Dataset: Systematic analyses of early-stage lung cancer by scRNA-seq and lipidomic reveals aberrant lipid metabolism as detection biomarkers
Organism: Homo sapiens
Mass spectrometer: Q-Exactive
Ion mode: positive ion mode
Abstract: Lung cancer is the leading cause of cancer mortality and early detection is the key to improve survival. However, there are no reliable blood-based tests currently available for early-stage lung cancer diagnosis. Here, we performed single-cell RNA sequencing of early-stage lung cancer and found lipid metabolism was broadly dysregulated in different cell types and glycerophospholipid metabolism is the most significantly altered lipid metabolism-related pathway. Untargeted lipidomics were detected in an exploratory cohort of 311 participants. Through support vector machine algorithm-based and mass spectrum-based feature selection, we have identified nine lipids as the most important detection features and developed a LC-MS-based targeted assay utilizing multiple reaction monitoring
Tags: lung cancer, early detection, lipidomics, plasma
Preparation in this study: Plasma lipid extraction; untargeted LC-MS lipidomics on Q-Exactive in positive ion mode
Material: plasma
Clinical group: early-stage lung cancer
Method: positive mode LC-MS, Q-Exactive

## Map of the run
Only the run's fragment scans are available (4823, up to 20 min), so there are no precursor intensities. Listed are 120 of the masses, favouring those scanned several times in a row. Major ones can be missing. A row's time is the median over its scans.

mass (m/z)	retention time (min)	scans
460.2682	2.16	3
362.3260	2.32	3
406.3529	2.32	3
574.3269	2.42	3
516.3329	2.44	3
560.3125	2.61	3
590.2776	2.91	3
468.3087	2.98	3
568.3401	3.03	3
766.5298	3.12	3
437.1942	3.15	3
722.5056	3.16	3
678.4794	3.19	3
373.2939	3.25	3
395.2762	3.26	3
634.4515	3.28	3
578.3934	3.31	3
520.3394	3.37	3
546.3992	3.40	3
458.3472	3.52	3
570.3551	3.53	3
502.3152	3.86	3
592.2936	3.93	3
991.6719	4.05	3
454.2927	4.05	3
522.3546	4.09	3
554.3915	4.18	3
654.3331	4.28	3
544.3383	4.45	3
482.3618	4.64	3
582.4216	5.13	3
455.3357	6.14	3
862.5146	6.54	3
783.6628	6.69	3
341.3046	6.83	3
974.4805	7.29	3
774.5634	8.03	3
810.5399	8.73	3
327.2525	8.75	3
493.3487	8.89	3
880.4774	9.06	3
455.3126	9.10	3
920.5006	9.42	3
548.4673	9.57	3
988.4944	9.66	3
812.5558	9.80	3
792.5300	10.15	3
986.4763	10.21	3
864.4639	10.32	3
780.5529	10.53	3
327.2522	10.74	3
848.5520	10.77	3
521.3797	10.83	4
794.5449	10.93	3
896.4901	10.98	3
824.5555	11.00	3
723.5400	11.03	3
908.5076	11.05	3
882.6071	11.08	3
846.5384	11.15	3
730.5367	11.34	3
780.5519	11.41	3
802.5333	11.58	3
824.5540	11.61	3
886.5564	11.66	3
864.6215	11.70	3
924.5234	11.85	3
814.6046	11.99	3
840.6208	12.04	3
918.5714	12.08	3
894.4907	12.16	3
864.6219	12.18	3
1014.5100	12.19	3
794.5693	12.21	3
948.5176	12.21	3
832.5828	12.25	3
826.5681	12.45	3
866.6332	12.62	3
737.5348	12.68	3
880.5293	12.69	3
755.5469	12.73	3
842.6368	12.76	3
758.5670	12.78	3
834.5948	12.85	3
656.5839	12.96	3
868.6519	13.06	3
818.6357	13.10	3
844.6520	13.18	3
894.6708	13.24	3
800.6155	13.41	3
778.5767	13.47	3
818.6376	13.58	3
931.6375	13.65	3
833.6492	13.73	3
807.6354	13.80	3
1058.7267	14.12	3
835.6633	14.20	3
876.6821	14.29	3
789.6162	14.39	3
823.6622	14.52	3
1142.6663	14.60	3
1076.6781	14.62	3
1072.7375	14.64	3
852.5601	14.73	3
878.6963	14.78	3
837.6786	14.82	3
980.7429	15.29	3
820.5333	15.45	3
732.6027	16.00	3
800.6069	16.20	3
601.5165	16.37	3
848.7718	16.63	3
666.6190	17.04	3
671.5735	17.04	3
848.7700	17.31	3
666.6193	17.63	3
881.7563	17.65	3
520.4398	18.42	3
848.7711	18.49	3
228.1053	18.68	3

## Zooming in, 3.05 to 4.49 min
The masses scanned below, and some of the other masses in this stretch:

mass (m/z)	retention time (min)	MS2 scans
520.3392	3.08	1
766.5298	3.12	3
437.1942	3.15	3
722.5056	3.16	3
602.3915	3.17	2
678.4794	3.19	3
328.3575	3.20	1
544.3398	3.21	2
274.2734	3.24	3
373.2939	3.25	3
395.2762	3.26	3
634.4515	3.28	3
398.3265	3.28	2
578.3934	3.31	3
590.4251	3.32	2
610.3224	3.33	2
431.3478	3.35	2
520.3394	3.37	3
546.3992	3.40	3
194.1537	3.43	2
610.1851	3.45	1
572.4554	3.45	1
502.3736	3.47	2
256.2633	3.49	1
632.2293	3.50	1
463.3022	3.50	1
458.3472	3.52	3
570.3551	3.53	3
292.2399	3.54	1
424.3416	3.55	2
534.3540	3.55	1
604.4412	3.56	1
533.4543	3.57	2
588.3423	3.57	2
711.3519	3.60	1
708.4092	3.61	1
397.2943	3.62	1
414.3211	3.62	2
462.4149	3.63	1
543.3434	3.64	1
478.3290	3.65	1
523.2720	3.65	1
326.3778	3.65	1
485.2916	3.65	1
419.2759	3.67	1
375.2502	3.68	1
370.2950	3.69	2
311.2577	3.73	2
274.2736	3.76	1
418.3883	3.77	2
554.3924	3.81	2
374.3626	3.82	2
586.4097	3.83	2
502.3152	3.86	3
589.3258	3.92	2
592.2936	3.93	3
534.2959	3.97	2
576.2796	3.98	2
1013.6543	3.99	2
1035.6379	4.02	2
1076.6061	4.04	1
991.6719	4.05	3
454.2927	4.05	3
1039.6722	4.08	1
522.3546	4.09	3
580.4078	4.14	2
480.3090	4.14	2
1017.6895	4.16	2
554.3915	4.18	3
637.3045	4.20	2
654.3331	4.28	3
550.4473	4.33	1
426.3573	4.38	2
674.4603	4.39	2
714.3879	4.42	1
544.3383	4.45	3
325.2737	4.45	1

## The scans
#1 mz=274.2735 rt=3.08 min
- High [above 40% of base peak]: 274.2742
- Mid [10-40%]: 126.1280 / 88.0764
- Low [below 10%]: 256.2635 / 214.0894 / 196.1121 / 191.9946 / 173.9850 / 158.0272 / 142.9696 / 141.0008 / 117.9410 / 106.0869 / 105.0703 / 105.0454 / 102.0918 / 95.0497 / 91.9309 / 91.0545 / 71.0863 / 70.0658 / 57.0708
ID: Composition C16H36NO2+; not identified further. Class: Fatty Acyls.
Fragment ions: 57.0708 C4H9+ | 71.0863 C5H11+ | 256.2635 C16H34NO+ | 274.2742 C16H36NO2+ (precursor)

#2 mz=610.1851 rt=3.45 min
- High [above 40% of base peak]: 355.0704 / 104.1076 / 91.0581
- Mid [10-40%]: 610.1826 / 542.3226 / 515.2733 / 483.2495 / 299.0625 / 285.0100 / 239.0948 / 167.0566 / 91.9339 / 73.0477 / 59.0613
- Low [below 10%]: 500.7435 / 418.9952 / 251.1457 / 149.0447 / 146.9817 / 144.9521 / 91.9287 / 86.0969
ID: Likely siloxane background ion. A better scan would help confirm this.

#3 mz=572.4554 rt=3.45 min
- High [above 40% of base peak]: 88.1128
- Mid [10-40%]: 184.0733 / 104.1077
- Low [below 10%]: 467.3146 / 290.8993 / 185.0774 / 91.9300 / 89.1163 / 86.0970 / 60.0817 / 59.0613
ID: Fragments with one fitting formula: 104.1077 C5H14NO+, 88.1128 C5H14N+, 86.0970 C5H12N+, 59.0613 C2H7N2+.

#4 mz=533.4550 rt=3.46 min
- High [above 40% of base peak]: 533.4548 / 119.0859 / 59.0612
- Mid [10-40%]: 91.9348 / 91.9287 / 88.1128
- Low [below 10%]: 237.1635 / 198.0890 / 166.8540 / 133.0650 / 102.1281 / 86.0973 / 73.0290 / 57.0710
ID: Composition C32H62NaO4+; not identified further. Another ion of the same compound would help confirm this.

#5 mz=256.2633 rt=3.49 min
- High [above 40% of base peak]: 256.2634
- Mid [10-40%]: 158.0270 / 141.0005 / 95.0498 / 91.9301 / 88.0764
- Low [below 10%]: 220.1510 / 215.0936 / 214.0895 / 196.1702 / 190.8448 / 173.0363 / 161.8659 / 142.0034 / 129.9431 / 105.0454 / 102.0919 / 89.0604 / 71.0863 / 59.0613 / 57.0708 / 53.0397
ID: Best ion formula, uncertain: C16H34NO+.

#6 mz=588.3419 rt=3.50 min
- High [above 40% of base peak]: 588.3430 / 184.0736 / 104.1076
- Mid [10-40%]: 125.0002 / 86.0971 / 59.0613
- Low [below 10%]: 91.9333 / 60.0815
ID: Fragments with one fitting formula: 104.1076 C5H14NO+, 86.0971 C5H12N+, 60.0815 C3H10N+, 59.0613 C2H7N2+. Often a marker: 104.1076 (choline); isomers are possible. Tentative formulas, best first: C35H46N3O5+ 0.14.

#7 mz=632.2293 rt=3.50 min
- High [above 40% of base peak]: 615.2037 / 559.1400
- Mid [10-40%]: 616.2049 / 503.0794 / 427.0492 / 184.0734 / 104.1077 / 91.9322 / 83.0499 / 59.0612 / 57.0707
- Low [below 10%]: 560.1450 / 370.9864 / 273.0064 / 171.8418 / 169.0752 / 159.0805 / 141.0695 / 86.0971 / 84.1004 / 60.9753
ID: Neutral losses: NH3 to 615.2037. Fragments with one fitting formula: 104.1077 C5H14NO+, 86.0971 C5H12N+, 59.0612 C2H7N2+, 57.0707 C4H9+. Often a marker: 104.1077 (choline); isomers are possible. Tentative formulas, best first: C26H38N3O15+ 0.42; C38H34NO8+ 0.09.

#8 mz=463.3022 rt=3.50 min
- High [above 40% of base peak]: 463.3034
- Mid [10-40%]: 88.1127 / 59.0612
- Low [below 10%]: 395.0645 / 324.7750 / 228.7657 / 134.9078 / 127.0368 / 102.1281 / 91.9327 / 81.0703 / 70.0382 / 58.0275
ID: Composition C25H44NaO6+; not identified further. Another ion of the same compound would help confirm this.

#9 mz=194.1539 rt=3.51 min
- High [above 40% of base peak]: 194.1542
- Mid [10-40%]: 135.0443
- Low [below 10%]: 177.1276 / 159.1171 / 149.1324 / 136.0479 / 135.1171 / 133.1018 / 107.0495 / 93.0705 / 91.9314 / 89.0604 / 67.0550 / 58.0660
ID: Likely formula C12H19NO ([M+H]+, ion C12H20NO+).

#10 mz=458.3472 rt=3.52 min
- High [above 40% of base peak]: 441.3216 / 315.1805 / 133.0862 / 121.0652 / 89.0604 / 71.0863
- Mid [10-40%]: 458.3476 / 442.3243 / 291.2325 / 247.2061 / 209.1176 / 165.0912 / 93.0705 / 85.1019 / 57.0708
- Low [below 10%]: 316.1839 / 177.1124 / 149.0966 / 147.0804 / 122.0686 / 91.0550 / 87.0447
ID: Likely formula C25H44O6 ([M+NH4]+, ion C25H48NO6+). Class: Benzene and substituted derivatives.
Fragment ions: 57.0708 C4H9+ | 71.0863 C5H11+ | 85.1019 C6H13+ | 93.0705 C7H9+ | 121.0652 C8H9O+ | 147.0804 C10H11O+ | 165.0912 C10H13O2+ | 209.1176 C12H17O3+ | 247.2061 C17H27O+ | 315.1805 C16H27O6+ | 441.3216 C25H45O6+ | 458.3476 C25H48NO6+ (precursor)
Structure candidates for C25H44O6 [M+NH4]+, most likely first: 0.28 CCCCCCC(C)(C)c1ccc(OCCOCCOCCOCCOCCO)cc1 | 0.14 CCCCCCCCCc1ccc(OCCOCCOCCOCCOCCO)cc1 | 0.58 none of these

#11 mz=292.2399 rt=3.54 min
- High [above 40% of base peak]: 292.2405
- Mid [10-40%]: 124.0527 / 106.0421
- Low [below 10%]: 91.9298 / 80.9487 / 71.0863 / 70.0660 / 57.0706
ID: Best ion formula, uncertain: C16H35ClNO+.
Fragment ions: 57.0706 C4H9+ | 70.0660 C4H8N+ | 71.0863 C5H11+ | 106.0421 C4H9ClN+ | 124.0527 C4H11ClNO+ | 292.2405 C16H35ClNO+ (precursor)
Structure candidates for C16H34ClNO [M+H]+, most likely first: 0.17 CCCCCCCCCCCCN(CCO)CCCl (in silico) | 0.83 none of these

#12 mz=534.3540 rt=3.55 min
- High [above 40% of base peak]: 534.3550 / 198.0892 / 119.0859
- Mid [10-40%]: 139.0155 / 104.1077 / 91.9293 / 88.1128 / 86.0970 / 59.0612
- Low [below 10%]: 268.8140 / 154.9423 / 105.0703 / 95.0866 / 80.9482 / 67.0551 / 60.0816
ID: Best ion formula, uncertain: C27H53NO7P+. Class: Glycerophospholipids.
Fragment ions: 60.0816 C3H10N+ | 86.0970 C5H12N+ | 88.1128 C5H14N+ | 104.1077 C5H14NO+ | 105.0703 C8H9+ | 119.0859 C9H11+ | 139.0155 C3H8O4P+ | 198.0892 C6H17NO4P+ | 534.3550 C27H53NO7P+ (precursor)
Structure candidates for C27H53NO7P [M]+, most likely first: 0.10 CCCCCC=CCC=CCCCCCCCC(=O)OCC(O)COP(=O)(OC)OCC[N+](C)(C)C (in silico) | 0.03 CCCCCC=CCC=CCCCCCCCC(=O)OC(CO)COP(=O)(OC)OCC[N+](C)(C)C (in silico) | 0.87 none of these

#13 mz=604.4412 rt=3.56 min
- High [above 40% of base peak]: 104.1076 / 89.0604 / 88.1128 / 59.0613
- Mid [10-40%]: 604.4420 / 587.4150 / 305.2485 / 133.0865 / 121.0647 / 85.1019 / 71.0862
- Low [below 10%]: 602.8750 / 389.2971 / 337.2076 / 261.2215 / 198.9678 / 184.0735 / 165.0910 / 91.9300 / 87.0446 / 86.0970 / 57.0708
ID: Best ion formula, uncertain: C32H62NO9+.
Fragment ions: 57.0708 C4H9+ | 71.0862 C5H11+ | 85.1019 C6H13+ | 87.0446 C4H7O2+ | 121.0647 C8H9O+ | 165.0910 C10H13O2+ | 261.2215 C18H29O+ | 305.2485 C20H33O2+ | 587.4150 C32H59O9+ | 604.4420 C32H62NO9+ (precursor)

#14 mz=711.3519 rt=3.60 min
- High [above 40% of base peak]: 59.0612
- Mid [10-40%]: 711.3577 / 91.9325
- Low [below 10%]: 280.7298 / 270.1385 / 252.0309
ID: Best ion formula, uncertain: C35H57N2O9P2+. Another ion of the same compound would help confirm this.
Fragment ions: 59.0612 C2H7N2+ | 270.1385 C10H26NO3P2+ | 711.3577 C35H57N2O9P2+ (precursor)

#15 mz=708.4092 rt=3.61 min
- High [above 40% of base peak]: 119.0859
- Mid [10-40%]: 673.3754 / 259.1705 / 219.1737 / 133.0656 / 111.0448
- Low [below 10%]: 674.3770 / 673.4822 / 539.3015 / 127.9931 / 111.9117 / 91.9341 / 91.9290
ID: Neutral losses: H2O + NH3 to 673.3754. Tentative formulas, best first: C41H58NO9+ 0.12.

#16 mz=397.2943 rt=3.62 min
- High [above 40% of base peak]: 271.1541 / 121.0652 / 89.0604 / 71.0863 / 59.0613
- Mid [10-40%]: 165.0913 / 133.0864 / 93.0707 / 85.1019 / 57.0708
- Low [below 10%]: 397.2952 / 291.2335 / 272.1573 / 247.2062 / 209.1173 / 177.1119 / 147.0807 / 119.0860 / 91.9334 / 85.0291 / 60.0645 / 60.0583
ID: Likely formula C23H40O5 ([M+H]+, ion C23H41O5+). Class: Phenol ethers.
Fragment ions: 57.0708 C4H9+ | 71.0863 C5H11+ | 85.0291 C4H5O2+ | 85.1019 C6H13+ | 93.0707 C7H9+ | 119.0860 C9H11+ | 121.0652 C8H9O+ | 165.0913 C10H13O2+ | 209.1173 C12H17O3+ | 271.1541 C14H23O5+ | 397.2952 C23H41O5+ (precursor)
Structure candidates for C23H40O5 [M+H]+, most likely first: 0.08 CCCCCCC(C)(C)c1ccc(OCCOCCOCCOCCO)cc1 | 0.07 nonoxynol 4, CCCCCCCCCc1ccc(OCCOCCOCCOCCO)cc1 | 0.85 none of these

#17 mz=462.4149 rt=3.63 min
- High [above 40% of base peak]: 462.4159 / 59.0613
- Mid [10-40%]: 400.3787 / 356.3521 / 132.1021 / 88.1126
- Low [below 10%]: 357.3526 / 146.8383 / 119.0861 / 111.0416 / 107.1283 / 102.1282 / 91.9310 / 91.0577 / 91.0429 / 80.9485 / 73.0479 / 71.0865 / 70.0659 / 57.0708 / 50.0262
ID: Best ion formula, uncertain: C26H56NO5+.
Fragment ions: 57.0708 C4H9+ | 70.0659 C4H8N+ | 71.0865 C5H11+ | 88.1126 C5H14N+ | 102.1282 C6H16N+ | 119.0861 C9H11+ | 132.1021 C6H14NO2+ | 356.3521 C22H46NO2+ | 400.3787 C24H50NO3+ | 462.4159 C26H56NO5+ (precursor)
Structure candidates for C26H55NO5 [M+H]+, most likely first: 0.22 CCCCCCCCCCCCCCCCN(CCOCCO)CCOCCOCCO (in silico) | 0.78 none of these

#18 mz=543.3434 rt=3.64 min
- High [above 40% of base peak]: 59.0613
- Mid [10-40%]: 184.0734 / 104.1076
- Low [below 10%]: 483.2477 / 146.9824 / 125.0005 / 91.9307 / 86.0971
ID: Composition C31H47N2O6+; not identified further. Another ion of the same compound would help confirm this.
Fragment ions: 59.0613 C2H7N2+ | 86.0971 C5H12N+ | 104.1076 C5H14NO+

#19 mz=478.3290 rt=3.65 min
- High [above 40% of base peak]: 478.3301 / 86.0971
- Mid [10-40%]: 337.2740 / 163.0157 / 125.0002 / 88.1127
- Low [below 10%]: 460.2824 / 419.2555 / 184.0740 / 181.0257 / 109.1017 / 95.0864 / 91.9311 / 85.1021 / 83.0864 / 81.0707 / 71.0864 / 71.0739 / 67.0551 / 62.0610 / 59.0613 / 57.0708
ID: Likely the lipid LPC 16:0 (C24H50NO7P, [M+H-H2O]+).
Fragment ions: 57.0708 C4H9+ | 71.0864 C5H11+ | 81.0707 C6H9+ | 86.0971 C5H12N+ | 88.1127 C5H14N+ | 95.0864 C7H11+ | 109.1017 C8H13+ | 125.0002 C2H6O4P+ | 163.0157 C5H8O4P+ | 184.0740 C5H15NO4P+ | 337.2740 C21H37O3+ | 419.2555 C21H40O6P+ | 478.3301 C24H49NO6P+ (precursor)

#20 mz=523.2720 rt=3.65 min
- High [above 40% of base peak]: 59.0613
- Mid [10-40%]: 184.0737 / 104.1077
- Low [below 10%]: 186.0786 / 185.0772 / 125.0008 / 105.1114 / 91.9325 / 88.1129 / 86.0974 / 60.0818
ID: Fragments with one fitting formula: 104.1077 C5H14NO+, 86.0974 C5H12N+, 59.0613 C2H7N2+. Often a marker: 104.1077 (choline); isomers are possible.

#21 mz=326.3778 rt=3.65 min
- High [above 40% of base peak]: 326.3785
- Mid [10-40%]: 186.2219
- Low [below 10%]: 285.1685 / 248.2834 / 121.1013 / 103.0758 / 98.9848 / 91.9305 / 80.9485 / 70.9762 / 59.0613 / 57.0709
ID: [M]+ of C22H48N; probably Didecyl-dimethylammonium, CCCCCCCCCC[N+](C)(C)CCCCCCCCCC or a near isomer.

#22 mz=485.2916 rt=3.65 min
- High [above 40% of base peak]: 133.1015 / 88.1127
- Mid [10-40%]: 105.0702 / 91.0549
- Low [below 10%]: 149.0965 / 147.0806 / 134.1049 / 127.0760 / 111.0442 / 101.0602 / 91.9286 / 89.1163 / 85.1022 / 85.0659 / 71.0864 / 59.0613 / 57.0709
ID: Best ion formula, uncertain: C29H41O6+. Another ion of the same compound would help confirm this.
Fragment ions: 57.0709 C4H9+ | 71.0864 C5H11+ | 85.1022 C6H13+ | 91.0549 C7H7+ | 105.0702 C8H9+ | 133.1015 C10H13+

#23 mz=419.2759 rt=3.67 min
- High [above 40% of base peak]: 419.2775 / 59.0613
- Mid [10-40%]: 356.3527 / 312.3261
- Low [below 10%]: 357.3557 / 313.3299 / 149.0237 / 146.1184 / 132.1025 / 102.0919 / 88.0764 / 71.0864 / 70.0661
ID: Appears at about the same time as scan 16, and the two masses fit one molecule, C23H40O5, as [M+H]+ there and [M+Na]+ here. The ion is then C23H40NaO5+.

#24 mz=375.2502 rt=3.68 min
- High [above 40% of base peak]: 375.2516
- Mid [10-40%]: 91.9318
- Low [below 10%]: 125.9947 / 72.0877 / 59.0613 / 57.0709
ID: Composition C21H36NaO4+; not identified further. Another ion of the same compound would help confirm this.

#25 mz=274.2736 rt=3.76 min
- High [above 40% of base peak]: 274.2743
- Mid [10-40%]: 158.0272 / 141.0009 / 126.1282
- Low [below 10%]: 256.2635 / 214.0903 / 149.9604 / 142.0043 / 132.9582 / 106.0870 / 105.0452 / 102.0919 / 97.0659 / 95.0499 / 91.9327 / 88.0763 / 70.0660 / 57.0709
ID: Composition C16H36NO2+; not identified further. Class: Fatty Acyls.
Fragment ions: 57.0709 C4H9+ | 97.0659 C6H9O+ | 256.2635 C16H34NO+ | 274.2743 C16H36NO2+ (precursor)

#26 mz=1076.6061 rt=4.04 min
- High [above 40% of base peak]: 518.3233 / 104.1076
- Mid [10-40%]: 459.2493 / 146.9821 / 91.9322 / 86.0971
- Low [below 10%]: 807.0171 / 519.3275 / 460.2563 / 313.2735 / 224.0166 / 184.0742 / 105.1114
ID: Fragments with one fitting formula: 104.1076 C5H14NO+, 86.0971 C5H12N+. Often a marker: 104.1076 (choline); isomers are possible.

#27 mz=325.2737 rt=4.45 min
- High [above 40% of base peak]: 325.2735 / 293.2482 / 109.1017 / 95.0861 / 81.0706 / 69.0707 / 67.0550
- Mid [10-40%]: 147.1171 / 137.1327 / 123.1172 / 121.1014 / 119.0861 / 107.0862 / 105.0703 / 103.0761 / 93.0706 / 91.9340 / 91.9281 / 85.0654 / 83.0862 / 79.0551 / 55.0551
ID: Level 3: related to FA 18:2, with +C2H4O (+44.0262 Da). Ion C20H37O3+, neutral C20H36O3. Treat the relationship as a lead only.
Fragment ions: 55.0551 C4H7+ | 67.0550 C5H7+ | 69.0707 C5H9+ | 79.0551 C6H7+ | 81.0706 C6H9+ | 83.0862 C6H11+ | 85.0654 C5H9O+ | 93.0706 C7H9+ | 95.0861 C7H11+ | 103.0761 C5H11O2+ | 105.0703 C8H9+ | 107.0862 C8H11+ | 109.1017 C8H13+ | 119.0861 C9H11+ | 121.1014 C9H13+ | 123.1172 C9H15+ | 137.1327 C10H17+ | 147.1171 C11H15+ | 325.2735 C20H37O3+ (precursor)

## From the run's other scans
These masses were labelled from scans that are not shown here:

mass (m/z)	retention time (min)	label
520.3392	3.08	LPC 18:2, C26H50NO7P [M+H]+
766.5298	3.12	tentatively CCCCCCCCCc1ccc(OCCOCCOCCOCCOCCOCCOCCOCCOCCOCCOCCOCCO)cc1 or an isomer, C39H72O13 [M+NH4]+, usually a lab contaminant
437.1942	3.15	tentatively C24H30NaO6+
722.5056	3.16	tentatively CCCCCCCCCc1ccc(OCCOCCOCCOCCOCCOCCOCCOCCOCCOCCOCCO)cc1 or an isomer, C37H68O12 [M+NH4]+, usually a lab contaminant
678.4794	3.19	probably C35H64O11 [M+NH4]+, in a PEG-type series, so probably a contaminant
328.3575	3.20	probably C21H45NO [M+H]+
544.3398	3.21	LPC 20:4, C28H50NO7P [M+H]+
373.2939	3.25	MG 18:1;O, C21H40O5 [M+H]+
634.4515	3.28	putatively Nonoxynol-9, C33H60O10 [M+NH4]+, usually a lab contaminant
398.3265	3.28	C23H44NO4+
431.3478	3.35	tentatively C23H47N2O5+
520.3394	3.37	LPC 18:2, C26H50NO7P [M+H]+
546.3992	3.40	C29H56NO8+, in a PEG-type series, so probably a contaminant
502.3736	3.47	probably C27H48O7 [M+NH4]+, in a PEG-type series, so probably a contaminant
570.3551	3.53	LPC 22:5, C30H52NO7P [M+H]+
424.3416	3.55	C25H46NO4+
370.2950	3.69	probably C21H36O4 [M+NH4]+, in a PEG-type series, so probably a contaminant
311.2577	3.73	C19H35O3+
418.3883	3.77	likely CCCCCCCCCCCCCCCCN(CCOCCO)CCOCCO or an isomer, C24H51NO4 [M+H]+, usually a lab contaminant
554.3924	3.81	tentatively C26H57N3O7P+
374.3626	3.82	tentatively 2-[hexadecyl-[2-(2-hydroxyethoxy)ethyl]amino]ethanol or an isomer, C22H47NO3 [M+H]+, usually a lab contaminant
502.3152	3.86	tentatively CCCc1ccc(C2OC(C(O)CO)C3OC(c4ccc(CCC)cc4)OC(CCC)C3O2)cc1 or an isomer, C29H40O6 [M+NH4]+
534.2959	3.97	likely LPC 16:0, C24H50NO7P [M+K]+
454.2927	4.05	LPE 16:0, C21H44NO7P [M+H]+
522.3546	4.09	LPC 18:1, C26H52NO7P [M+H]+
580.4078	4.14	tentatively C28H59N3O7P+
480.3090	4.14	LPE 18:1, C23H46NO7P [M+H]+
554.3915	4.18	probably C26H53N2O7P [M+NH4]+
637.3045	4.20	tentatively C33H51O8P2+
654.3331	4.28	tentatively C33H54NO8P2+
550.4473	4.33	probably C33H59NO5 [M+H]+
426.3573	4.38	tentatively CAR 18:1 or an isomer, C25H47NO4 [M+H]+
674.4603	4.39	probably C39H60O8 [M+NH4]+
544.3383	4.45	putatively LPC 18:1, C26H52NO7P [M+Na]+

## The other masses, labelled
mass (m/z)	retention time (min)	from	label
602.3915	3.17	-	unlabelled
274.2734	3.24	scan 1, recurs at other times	C16H36NO2+ (perhaps background, or a peak's tail)
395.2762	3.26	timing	probably [M+Na]+ of the molecule that gives 373.2939 (MG 18:1;O)
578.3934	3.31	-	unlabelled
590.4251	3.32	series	likely a PEG-type polymer or detergent, one of a series with steps of C2H4O
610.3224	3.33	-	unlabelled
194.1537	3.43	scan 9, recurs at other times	probably C12H19NO [M+H]+ (perhaps background, or a peak's tail)
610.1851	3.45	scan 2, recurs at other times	probably a siloxane background ion (perhaps background, or a peak's tail)
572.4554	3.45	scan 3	unlabelled
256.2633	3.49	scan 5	tentatively C16H34NO+
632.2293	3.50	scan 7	unlabelled
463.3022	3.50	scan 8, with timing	probably [M+Na]+ of the molecule that gives 458.3472 (C25H44O6), in a PEG-type series, so probably a contaminant
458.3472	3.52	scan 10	probably C25H44O6 [M+NH4]+, in a PEG-type series, so probably a contaminant
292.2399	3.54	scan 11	tentatively C16H35ClNO+
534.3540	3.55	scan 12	tentatively C27H53NO7P+
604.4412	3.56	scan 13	tentatively C32H62NO9+
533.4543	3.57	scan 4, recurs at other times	probably C32H62NaO4+ (perhaps background, or a peak's tail)
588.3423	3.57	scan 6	unlabelled
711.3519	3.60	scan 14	tentatively C35H57N2O9P2+
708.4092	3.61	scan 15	unlabelled
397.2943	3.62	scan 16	probably C23H40O5 [M+H]+
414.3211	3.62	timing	probably [M+NH4]+ of the molecule that gives 397.2943 (C23H40O5)
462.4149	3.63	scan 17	tentatively C26H56NO5+
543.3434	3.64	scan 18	probably C31H47N2O6+
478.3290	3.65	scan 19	likely LPC 16:0, C24H50NO7P [M+H-H2O]+
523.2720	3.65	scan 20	unlabelled
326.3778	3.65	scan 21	likely Didecyl-dimethylammonium or an isomer, C22H48N [M]+, usually a lab contaminant
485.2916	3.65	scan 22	tentatively C29H41O6+
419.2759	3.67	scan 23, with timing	probably [M+Na]+ of the molecule that gives 397.2943 (C23H40O5)
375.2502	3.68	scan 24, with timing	probably [M+Na]+ of the molecule that gives 370.2950 (C21H36O4), in a PEG-type series, so probably a contaminant
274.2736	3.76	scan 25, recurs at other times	C16H36NO2+ (perhaps background, or a peak's tail)
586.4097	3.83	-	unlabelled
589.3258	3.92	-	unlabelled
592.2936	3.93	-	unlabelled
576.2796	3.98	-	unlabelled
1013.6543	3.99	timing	probably [2M+Na]+ of the molecule that gives 534.2959 (likely LPC 16:0)
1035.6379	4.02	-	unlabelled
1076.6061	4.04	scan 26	unlabelled
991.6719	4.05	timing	probably [2M+H]+ of the molecule that gives 534.2959 (likely LPC 16:0)
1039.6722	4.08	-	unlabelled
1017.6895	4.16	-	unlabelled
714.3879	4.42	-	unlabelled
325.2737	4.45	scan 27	C20H37O3+

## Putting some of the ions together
- At 3.25 min, 2 masses probably come from one molecule, MG 18:1;O (C21H40O5): 373.2939 [M+H]+ and 395.2762 [M+Na]+.
- At 3.52 min, 2 masses probably come from one molecule, C25H44O6, in a PEG-type series, so probably a contaminant: 458.3472 [M+NH4]+ and 463.3022 [M+Na]+.
- At 3.62 min, 3 masses probably come from one molecule, C23H40O5: 397.2943 [M+H]+, 419.2759 [M+Na]+ and 414.3211 [M+NH4]+.
- At 3.69 min, 2 masses probably come from one molecule, C21H36O4, in a PEG-type series, so probably a contaminant: 370.2950 [M+NH4]+ and 375.2502 [M+Na]+.
- At 3.97 min, 3 masses probably come from one molecule, likely LPC 16:0 (C24H50NO7P): 534.2959 [M+K]+, 991.6719 [2M+H]+ and 1013.6543 [2M+Na]+.